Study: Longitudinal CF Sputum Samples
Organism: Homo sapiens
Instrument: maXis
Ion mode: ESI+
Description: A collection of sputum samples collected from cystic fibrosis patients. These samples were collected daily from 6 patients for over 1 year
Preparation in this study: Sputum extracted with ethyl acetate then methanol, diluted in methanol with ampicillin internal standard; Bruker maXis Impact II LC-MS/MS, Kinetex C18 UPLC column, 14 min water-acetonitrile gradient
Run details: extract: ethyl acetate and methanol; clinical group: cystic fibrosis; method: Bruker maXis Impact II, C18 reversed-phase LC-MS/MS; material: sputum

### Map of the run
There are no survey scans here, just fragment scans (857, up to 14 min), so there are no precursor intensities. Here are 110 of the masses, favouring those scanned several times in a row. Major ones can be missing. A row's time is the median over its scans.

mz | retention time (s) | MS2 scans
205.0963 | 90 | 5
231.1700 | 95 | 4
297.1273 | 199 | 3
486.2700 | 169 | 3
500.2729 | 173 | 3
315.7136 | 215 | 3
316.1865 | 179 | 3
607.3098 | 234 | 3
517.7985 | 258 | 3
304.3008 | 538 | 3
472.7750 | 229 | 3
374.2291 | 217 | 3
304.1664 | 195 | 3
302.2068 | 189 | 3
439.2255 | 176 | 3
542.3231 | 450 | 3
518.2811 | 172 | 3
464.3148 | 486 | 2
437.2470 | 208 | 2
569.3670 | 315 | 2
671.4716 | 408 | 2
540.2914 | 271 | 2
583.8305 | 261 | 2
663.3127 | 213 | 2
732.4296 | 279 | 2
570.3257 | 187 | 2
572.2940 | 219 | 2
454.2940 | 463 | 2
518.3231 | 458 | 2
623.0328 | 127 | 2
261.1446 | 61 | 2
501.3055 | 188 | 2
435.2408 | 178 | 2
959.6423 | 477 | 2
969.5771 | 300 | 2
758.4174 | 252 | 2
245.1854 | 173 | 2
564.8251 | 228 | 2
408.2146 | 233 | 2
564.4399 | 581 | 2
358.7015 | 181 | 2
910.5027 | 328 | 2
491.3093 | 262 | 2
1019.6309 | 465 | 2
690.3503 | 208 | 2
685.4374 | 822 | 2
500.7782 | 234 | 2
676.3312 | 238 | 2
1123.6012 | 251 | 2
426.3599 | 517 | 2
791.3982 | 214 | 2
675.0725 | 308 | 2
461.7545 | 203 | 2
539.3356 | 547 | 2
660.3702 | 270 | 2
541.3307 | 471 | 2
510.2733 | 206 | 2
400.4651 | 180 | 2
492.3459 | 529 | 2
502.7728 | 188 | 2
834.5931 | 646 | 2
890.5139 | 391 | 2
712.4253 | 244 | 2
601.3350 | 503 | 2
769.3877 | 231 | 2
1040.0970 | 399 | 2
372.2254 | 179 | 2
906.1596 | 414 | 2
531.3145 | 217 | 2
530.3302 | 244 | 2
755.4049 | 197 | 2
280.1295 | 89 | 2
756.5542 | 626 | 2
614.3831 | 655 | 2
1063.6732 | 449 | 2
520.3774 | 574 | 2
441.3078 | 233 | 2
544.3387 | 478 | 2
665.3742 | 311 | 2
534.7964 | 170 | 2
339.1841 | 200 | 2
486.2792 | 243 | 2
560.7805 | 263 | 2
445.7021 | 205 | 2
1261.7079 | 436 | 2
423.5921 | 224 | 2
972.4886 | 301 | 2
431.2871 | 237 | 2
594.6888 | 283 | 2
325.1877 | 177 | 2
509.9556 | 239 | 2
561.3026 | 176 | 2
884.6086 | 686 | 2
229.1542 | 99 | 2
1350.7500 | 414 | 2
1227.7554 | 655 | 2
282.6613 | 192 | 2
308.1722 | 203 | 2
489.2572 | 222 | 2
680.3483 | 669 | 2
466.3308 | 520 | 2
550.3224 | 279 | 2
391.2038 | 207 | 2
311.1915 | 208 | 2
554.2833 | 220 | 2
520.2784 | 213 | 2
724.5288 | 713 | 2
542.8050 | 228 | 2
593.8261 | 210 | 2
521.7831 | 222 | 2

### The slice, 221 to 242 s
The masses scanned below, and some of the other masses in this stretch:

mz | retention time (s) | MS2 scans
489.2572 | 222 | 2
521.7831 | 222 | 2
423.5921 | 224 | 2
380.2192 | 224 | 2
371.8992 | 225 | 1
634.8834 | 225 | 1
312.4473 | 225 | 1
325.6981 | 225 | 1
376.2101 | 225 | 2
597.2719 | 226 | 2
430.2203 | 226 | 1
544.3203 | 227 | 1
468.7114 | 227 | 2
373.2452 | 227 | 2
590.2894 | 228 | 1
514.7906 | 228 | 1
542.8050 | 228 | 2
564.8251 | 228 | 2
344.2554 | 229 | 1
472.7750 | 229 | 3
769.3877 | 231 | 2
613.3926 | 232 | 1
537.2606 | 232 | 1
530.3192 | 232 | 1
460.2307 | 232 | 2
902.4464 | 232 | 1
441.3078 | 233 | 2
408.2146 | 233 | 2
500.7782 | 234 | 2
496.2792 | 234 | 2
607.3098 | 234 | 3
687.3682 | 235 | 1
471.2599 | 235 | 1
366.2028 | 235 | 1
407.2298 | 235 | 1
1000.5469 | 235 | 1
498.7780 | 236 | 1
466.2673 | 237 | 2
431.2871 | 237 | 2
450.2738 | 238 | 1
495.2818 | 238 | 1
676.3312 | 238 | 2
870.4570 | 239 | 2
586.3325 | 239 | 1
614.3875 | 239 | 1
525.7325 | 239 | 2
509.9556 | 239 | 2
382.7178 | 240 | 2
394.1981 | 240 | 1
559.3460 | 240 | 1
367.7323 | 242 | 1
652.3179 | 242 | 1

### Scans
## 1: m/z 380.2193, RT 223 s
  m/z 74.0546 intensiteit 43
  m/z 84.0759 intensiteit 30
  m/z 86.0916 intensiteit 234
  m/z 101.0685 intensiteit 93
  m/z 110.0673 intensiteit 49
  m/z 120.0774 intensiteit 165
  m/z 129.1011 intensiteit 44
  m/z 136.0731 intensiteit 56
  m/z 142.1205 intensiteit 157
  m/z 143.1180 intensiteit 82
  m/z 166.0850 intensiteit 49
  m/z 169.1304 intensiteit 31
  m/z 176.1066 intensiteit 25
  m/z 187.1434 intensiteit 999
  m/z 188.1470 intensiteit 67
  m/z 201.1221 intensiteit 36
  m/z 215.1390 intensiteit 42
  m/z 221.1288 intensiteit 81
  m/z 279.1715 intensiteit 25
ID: Tentatively Thr-Ile-Phe, CCC(C)C(NC(=O)C(N)C(C)O)C(=O)NC(Cc1ccccc1)C(=O)O or a related isomer (C19H29N3O5, [M+H]+). Class: Polypeptides. A better scan would help confirm this.
Peak formulas, by exact mass: m/z 143.1180 C7H15N2O+ | m/z 187.1434 C9H19N2O2+ | m/z 221.1288 C12H17N2O2+
Structure candidates for C19H29N3O5 [M+H]+, most likely first: Thr-Ile-Phe, CCC(C)C(NC(=O)C(N)C(C)O)C(=O)NC(Cc1ccccc1)C(=O)O (0.35) | Thr-Leu-Phe, CC(C)CC(NC(=O)C(N)C(C)O)C(=O)NC(Cc1ccccc1)C(=O)O (0.06) | something else (0.59)

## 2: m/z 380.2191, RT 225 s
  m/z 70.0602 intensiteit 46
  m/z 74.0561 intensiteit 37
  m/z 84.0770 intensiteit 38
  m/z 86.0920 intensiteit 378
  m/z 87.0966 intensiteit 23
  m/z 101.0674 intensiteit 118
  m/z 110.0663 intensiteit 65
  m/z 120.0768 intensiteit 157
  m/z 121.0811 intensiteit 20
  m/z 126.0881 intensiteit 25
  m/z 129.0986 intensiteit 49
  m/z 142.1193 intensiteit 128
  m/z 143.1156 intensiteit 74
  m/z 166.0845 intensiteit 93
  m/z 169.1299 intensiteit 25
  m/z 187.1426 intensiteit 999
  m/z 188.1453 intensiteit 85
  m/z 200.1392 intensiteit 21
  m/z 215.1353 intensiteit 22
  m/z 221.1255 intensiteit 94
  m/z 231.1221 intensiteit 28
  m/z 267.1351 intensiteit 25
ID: Ion formula C19H30N3O5+; adduct and structure open. A better scan would help confirm this.

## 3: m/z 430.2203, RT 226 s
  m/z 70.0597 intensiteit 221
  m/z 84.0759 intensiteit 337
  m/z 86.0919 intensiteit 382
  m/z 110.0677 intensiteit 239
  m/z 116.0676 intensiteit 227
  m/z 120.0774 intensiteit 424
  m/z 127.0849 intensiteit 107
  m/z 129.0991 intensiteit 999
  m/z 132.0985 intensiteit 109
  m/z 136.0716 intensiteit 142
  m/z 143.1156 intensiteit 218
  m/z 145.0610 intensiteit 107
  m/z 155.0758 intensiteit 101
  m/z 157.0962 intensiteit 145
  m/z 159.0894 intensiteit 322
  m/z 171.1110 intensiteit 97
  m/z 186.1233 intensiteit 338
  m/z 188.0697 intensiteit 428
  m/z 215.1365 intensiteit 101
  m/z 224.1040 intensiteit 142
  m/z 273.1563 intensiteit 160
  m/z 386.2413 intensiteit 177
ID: Low-mass fragments fit 145.0610 C5H9N2O3+.

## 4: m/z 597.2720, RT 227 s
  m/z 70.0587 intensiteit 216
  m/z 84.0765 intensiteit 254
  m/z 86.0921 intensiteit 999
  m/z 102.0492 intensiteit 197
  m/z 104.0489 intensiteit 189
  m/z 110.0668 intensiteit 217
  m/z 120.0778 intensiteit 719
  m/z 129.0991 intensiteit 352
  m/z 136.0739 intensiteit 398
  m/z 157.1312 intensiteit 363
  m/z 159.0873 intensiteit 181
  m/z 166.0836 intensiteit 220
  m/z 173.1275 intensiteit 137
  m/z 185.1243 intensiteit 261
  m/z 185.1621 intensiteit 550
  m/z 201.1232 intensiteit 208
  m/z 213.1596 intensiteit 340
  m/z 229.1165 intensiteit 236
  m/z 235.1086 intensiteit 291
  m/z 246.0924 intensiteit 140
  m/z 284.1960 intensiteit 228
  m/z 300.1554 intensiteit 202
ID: Low-mass fragments fit 104.0489 C7H6N+.

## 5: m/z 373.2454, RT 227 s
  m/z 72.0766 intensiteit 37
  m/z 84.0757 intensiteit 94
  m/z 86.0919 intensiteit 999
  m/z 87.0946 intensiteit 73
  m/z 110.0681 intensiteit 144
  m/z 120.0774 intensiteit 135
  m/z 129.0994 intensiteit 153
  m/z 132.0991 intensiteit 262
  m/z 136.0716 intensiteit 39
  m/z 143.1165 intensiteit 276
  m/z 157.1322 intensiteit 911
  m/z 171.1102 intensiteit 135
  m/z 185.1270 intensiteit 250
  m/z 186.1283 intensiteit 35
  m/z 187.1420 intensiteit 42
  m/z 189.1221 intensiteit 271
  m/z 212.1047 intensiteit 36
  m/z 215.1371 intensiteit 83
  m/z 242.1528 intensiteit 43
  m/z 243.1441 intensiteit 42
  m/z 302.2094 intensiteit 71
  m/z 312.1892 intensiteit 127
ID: Ion formula C17H33N4O5+; adduct and structure open. A better scan would help confirm this.

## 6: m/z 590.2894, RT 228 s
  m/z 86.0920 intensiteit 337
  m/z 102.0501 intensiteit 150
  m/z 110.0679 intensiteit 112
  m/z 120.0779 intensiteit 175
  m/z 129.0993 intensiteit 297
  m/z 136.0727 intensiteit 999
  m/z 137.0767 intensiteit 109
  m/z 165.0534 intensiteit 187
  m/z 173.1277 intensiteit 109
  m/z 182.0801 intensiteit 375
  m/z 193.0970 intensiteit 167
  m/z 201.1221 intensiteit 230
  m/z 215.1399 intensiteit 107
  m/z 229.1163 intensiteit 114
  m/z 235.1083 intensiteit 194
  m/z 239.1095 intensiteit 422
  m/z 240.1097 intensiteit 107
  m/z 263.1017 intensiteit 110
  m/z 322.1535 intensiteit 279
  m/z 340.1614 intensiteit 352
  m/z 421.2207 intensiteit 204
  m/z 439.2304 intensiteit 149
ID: Not annotated.

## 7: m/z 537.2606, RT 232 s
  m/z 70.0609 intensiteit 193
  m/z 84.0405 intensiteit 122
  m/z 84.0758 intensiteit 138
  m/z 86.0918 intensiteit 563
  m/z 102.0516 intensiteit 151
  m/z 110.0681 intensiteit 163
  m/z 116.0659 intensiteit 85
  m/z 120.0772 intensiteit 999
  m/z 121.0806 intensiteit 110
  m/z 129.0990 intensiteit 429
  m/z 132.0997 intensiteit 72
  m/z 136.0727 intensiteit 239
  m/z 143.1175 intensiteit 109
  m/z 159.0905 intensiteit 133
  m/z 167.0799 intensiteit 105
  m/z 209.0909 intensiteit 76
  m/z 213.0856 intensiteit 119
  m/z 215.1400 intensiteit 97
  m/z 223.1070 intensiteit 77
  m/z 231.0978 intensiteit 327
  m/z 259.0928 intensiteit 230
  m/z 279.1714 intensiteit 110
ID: Likely formula C25H36N4O9 ([M+H]+, ion C25H37N4O9+).

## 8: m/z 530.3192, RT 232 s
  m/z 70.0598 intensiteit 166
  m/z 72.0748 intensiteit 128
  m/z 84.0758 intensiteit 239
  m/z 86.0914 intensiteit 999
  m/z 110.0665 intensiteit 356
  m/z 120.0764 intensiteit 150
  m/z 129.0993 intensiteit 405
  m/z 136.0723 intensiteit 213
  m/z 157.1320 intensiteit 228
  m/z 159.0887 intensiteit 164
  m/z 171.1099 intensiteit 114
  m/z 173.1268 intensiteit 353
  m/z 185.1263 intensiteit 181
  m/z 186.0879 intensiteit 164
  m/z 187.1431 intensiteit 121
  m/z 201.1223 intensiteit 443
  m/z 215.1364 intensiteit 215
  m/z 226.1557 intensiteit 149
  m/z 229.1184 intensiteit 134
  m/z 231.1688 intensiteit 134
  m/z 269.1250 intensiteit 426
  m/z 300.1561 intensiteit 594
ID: Tentative composition C24H44N5O8+. The call may need more than this one scan.
Peak formulas, by exact mass: m/z 186.0879 C7H12N3O3+ | m/z 226.1557 C11H20N3O2+ | m/z 229.1184 C10H17N2O4+ | m/z 269.1250 C11H17N4O4+ | m/z 300.1561 C13H22N3O5+

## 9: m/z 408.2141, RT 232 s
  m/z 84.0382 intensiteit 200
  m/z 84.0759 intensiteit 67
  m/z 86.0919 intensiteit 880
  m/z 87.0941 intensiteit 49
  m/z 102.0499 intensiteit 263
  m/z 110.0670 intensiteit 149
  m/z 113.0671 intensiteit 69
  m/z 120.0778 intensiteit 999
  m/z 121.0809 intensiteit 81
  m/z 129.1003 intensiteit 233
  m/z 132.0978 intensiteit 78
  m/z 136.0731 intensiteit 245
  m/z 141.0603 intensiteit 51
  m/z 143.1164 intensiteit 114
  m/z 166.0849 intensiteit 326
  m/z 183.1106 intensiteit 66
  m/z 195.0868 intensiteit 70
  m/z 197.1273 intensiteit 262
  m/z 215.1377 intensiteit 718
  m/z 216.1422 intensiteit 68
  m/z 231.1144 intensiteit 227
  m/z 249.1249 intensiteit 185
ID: Ion formula C20H30N3O6+; adduct and structure open. A better scan would help confirm this.

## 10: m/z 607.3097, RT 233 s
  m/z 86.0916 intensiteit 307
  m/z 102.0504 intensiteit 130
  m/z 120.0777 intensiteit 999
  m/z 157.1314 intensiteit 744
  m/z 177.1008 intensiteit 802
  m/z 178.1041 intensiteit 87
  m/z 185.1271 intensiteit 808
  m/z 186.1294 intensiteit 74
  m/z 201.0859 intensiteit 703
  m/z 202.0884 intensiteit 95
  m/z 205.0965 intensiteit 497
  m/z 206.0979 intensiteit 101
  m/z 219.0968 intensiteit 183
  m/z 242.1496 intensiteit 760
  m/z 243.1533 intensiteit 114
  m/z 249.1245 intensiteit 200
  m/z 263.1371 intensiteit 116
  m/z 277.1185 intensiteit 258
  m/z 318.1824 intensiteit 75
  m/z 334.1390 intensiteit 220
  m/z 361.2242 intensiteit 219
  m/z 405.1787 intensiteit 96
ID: Likely formula C28H42N6O9 ([M+H]+, ion C28H43N6O9+).
Peak formulas, by exact mass: m/z 177.1008 C8H11N5+• | m/z 201.0859 C6H11N5O3+• | m/z 205.0965 C11H13N2O2+ | m/z 219.0968 C8H15N2O5+ | m/z 242.1496 C11H20N3O3+ | m/z 249.1245 C13H17N2O3+ | m/z 318.1824 C17H24N3O3+ | m/z 334.1390 C16H20N3O5+ | m/z 361.2242 C19H29N4O3+
Structure candidates for C28H42N6O9 [M+H]+, most likely first: CC(C)CC(NC(=O)C(C)N)C(=O)NCC(=O)NC(Cc1ccccc1)C(=O)NC(CCC(=O)O)C(=O)NC(C)C(=O)O (in silico) (0.11) | something else (0.89)

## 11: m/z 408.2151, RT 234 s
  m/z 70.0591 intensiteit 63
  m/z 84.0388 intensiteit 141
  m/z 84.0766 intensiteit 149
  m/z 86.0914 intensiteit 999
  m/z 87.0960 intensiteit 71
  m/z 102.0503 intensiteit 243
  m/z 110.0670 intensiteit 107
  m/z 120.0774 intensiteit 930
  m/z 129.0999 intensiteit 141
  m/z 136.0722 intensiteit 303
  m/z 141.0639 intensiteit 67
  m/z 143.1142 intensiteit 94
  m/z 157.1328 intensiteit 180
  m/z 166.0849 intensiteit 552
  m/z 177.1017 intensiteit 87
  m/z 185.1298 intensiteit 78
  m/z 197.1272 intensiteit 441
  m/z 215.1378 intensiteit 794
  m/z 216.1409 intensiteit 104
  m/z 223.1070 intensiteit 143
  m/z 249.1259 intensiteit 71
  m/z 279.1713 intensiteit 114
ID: Likely formula C20H29N3O6 ([M+H]+, ion C20H30N3O6+).

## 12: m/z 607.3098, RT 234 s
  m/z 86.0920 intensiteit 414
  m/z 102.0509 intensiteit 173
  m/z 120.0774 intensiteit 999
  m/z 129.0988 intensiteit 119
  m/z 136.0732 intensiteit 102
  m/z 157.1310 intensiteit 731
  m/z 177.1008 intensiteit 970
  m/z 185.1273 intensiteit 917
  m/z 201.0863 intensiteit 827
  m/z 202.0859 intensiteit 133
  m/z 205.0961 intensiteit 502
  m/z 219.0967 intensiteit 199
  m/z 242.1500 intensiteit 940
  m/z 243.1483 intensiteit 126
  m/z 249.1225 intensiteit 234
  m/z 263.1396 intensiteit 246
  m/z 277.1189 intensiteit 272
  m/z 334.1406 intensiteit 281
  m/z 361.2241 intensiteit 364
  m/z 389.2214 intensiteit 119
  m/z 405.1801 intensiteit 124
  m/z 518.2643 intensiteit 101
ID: Likely formula C28H42N6O9 ([M+H]+, ion C28H43N6O9+).
Peak formulas, by exact mass: m/z 177.1008 C8H11N5+• | m/z 201.0863 C8H13N2O4+ | m/z 202.0859 C12H12NO2+ | m/z 205.0961 C9H11N5O+• | m/z 242.1500 C11H20N3O3+ | m/z 243.1483 C15H19N2O+ | m/z 263.1396 C14H19N2O3+ | m/z 334.1406 C16H20N3O5+ | m/z 389.2214 C25H29N2O2+ | m/z 405.1801 C21H27NO7+•
Structure candidates for C28H42N6O9 [M+H]+, most likely first: CC(C)CC(NC(=O)C(C)N)C(=O)NCC(=O)NC(Cc1ccccc1)C(=O)NC(CCC(=O)O)C(=O)NC(C)C(=O)O (in silico) (0.11) | something else (0.89)

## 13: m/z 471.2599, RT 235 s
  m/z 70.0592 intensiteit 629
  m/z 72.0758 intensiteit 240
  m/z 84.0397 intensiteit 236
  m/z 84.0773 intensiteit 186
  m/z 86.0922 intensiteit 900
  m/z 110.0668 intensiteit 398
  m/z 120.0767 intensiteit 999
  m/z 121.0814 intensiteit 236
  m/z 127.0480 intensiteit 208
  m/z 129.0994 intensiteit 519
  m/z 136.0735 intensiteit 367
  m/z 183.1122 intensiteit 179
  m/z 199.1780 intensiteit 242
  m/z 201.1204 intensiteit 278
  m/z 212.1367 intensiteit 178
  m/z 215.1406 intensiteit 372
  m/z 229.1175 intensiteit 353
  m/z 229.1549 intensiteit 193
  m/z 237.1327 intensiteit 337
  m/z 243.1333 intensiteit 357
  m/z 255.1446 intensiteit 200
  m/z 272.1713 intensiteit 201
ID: Not annotated.

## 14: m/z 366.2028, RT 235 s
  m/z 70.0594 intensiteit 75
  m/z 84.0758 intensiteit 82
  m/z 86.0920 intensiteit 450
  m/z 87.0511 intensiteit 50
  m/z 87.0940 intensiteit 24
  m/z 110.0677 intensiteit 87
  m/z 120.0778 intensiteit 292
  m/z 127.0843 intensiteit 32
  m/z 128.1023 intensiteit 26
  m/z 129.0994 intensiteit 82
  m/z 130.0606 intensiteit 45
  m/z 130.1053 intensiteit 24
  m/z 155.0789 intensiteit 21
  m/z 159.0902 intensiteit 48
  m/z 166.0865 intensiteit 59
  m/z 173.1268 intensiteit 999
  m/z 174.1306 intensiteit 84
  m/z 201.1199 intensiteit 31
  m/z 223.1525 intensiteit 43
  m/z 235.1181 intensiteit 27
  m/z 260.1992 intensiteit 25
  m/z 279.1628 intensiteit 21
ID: Ion formula C18H28N3O5+; adduct and structure open. A better scan would help confirm this.

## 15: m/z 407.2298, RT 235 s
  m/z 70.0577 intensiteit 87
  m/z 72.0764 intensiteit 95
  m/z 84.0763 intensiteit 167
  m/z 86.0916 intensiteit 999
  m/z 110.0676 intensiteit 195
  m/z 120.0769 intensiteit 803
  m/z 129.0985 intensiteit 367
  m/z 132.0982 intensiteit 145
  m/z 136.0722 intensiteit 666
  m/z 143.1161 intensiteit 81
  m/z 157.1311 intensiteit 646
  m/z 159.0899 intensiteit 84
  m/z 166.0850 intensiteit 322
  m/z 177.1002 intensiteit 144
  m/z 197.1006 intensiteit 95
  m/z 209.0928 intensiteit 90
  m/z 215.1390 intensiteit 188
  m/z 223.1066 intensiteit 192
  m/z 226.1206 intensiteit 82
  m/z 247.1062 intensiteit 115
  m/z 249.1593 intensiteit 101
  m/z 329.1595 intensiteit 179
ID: Likely formula C20H30N4O5 ([M+H]+, ion C20H31N4O5+).

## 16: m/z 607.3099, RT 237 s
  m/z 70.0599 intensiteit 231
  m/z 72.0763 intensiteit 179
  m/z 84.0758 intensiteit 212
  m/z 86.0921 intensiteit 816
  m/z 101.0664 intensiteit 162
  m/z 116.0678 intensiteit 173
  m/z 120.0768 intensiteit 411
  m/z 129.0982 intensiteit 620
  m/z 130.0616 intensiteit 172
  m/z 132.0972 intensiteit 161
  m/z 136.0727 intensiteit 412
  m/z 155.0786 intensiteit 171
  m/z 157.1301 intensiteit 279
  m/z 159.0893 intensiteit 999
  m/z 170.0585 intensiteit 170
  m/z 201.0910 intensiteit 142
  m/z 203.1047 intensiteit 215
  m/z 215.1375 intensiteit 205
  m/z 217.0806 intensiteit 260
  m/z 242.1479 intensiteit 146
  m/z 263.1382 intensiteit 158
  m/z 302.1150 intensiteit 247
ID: Likely formula C28H42N6O9 ([M+H]+, ion C28H43N6O9+). A better scan would help confirm this.
Peak formulas, by exact mass: m/z 130.0616 C4H8N3O2+ | m/z 170.0585 C9H6N4+• | m/z 201.0910 C13H13O2+ | m/z 203.1047 C9H11N6+ | m/z 217.0806 C6H11N5O4+• | m/z 242.1479 C9H18N6O2+• | m/z 263.1382 C14H19N2O3+

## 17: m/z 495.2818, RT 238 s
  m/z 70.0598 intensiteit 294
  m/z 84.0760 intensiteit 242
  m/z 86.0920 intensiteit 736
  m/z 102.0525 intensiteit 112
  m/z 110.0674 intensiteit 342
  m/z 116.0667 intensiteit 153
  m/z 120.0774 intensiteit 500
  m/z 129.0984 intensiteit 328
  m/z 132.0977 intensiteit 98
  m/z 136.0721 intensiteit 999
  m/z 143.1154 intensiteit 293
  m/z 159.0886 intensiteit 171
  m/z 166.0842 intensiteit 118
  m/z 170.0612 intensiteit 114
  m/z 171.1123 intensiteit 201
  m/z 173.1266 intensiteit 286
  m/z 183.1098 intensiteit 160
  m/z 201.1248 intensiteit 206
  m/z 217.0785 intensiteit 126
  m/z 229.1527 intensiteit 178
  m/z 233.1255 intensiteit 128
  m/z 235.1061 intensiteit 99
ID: Tentative composition C22H40N4NaO7+. This ion alone may not settle the call.

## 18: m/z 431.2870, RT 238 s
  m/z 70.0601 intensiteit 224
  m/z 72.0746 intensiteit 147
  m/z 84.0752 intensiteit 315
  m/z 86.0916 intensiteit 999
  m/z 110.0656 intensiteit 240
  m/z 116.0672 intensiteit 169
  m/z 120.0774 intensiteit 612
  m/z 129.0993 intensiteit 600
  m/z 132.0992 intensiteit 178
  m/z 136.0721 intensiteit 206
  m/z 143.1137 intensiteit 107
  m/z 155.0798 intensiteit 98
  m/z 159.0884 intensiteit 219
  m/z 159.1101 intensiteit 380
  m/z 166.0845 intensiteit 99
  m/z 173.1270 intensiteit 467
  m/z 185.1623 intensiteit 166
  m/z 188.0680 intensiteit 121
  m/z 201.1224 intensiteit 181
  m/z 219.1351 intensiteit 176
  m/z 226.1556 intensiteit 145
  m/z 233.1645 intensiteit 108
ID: Ion formula C20H39N4O6+; adduct and structure open. A better scan would help confirm this.

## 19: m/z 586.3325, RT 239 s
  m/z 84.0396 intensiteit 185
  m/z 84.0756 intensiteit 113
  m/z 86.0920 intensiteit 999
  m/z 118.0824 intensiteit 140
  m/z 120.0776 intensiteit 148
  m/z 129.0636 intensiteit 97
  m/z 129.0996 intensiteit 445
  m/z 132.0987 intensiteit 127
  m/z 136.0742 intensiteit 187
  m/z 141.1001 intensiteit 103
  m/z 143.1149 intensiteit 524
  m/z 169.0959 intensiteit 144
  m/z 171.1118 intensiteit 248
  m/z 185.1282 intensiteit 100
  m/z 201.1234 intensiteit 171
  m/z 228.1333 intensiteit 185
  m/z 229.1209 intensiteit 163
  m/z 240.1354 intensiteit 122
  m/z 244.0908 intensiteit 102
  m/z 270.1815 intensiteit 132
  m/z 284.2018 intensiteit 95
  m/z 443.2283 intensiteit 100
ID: Unknown.

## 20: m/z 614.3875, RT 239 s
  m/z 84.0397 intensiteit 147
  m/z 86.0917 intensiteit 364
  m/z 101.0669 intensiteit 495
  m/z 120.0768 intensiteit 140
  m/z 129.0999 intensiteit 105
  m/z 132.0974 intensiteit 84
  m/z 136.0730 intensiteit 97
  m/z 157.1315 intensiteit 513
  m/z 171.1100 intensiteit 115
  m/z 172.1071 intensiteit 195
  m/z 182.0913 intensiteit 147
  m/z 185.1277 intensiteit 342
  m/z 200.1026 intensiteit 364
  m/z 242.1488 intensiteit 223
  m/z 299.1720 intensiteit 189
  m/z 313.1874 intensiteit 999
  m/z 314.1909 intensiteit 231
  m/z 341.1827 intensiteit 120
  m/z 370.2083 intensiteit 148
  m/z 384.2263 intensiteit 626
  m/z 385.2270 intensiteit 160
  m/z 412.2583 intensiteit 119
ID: Tentatively CCC(C)C(NC(=O)C(NC(=O)C(C)NC(=O)C(C)N)C(C)C)C(=O)NC(CCC(N)=O)C(=O)NC(CC(C)C)C(=O)O or a related isomer (C28H51N7O8, [M+H]+). Class: Carboxylic acids and derivatives.
Peak formulas, by exact mass: m/z 182.0913 C6H10N6O+• | m/z 185.1277 C9H17N2O2+ | m/z 200.1026 C8H14N3O3+ | m/z 242.1488 C9H18N6O2+• | m/z 299.1720 C13H23N4O4+ | m/z 341.1827 C15H25N4O5+ | m/z 370.2083 C16H28N5O5+ | m/z 412.2583 C21H36N2O6+•

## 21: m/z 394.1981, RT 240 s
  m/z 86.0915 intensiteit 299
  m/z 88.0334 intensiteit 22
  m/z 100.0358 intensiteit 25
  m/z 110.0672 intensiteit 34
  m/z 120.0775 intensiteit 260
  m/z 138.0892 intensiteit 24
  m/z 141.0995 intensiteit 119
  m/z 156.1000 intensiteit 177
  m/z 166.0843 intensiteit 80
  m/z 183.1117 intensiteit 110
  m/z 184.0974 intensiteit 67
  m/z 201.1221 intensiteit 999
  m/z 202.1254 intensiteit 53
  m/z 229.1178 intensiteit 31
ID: Ion formula C19H28N3O6+; adduct and structure open. A better scan would help confirm this.

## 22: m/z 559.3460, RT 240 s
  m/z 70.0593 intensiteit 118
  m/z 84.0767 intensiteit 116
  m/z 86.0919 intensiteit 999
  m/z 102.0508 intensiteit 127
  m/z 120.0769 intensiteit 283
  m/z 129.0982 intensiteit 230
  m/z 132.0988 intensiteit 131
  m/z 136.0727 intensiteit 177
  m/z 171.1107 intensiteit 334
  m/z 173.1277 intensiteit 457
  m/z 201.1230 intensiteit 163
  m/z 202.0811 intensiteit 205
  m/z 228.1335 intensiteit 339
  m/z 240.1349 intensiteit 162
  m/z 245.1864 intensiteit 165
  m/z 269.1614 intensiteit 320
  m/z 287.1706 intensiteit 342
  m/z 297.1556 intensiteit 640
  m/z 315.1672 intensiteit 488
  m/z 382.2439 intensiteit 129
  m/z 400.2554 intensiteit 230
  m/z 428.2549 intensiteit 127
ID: Likely formula C25H46N6O8 ([M+H]+, ion C25H47N6O8+). Class: Carboxylic acids and derivatives.
Peak formulas, by exact mass: m/z 173.1277 C8H17N2O2+ | m/z 228.1335 C10H18N3O3+ | m/z 240.1349 C11H18N3O3+ | m/z 245.1864 C12H25N2O3+ | m/z 269.1614 C12H21N4O3+ | m/z 287.1706 C12H23N4O4+ | m/z 315.1672 C13H23N4O5+ | m/z 400.2554 C18H34N5O5+ | m/z 428.2549 C24H34N3O4+

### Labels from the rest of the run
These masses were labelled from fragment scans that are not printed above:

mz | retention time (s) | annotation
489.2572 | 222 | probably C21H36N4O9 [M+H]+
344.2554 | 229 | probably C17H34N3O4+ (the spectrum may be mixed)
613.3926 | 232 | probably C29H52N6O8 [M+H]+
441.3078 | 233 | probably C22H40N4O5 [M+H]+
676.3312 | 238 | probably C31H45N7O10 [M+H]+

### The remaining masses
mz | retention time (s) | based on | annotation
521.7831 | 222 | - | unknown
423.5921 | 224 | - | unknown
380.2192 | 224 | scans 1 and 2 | tentatively Thr-Ile-Phe or an isomer, C19H29N3O5 [M+H]+
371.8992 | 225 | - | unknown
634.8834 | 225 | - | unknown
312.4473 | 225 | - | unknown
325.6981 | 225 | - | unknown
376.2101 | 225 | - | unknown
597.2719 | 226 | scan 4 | unknown
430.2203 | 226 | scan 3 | unknown
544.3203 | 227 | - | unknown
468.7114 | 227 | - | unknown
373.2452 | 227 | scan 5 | probably C17H33N4O5+
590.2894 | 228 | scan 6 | unknown
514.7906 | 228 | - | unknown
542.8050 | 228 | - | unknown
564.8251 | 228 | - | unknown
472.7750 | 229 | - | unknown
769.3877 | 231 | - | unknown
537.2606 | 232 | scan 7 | probably C25H36N4O9 [M+H]+
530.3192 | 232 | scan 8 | tentatively C24H44N5O8+
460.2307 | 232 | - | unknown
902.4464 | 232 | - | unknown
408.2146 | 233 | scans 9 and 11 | probably C20H29N3O6 [M+H]+
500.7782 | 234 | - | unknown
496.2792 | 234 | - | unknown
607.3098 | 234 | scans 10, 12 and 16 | probably C28H42N6O9 [M+H]+
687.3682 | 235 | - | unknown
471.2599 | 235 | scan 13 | unknown
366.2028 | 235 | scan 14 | probably C18H28N3O5+
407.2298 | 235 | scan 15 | probably C20H30N4O5 [M+H]+
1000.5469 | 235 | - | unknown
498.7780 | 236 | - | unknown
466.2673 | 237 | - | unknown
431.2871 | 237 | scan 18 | probably C20H39N4O6+
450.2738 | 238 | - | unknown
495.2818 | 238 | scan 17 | tentatively C22H40N4NaO7+
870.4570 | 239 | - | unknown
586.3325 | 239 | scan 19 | unknown
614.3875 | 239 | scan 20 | tentatively CCC(C)C(NC(=O)C(NC(=O)C(C)NC(=O)C(C)N)C(C)C)C(=O)NC(CCC(N)=O)C(=O)NC(CC(C)C)C(=O)O or an isomer, C28H51N7O8 [M+H]+
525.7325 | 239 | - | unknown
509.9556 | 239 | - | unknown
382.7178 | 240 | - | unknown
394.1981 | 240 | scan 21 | probably C19H28N3O6+
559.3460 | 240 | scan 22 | probably C25H46N6O8 [M+H]+
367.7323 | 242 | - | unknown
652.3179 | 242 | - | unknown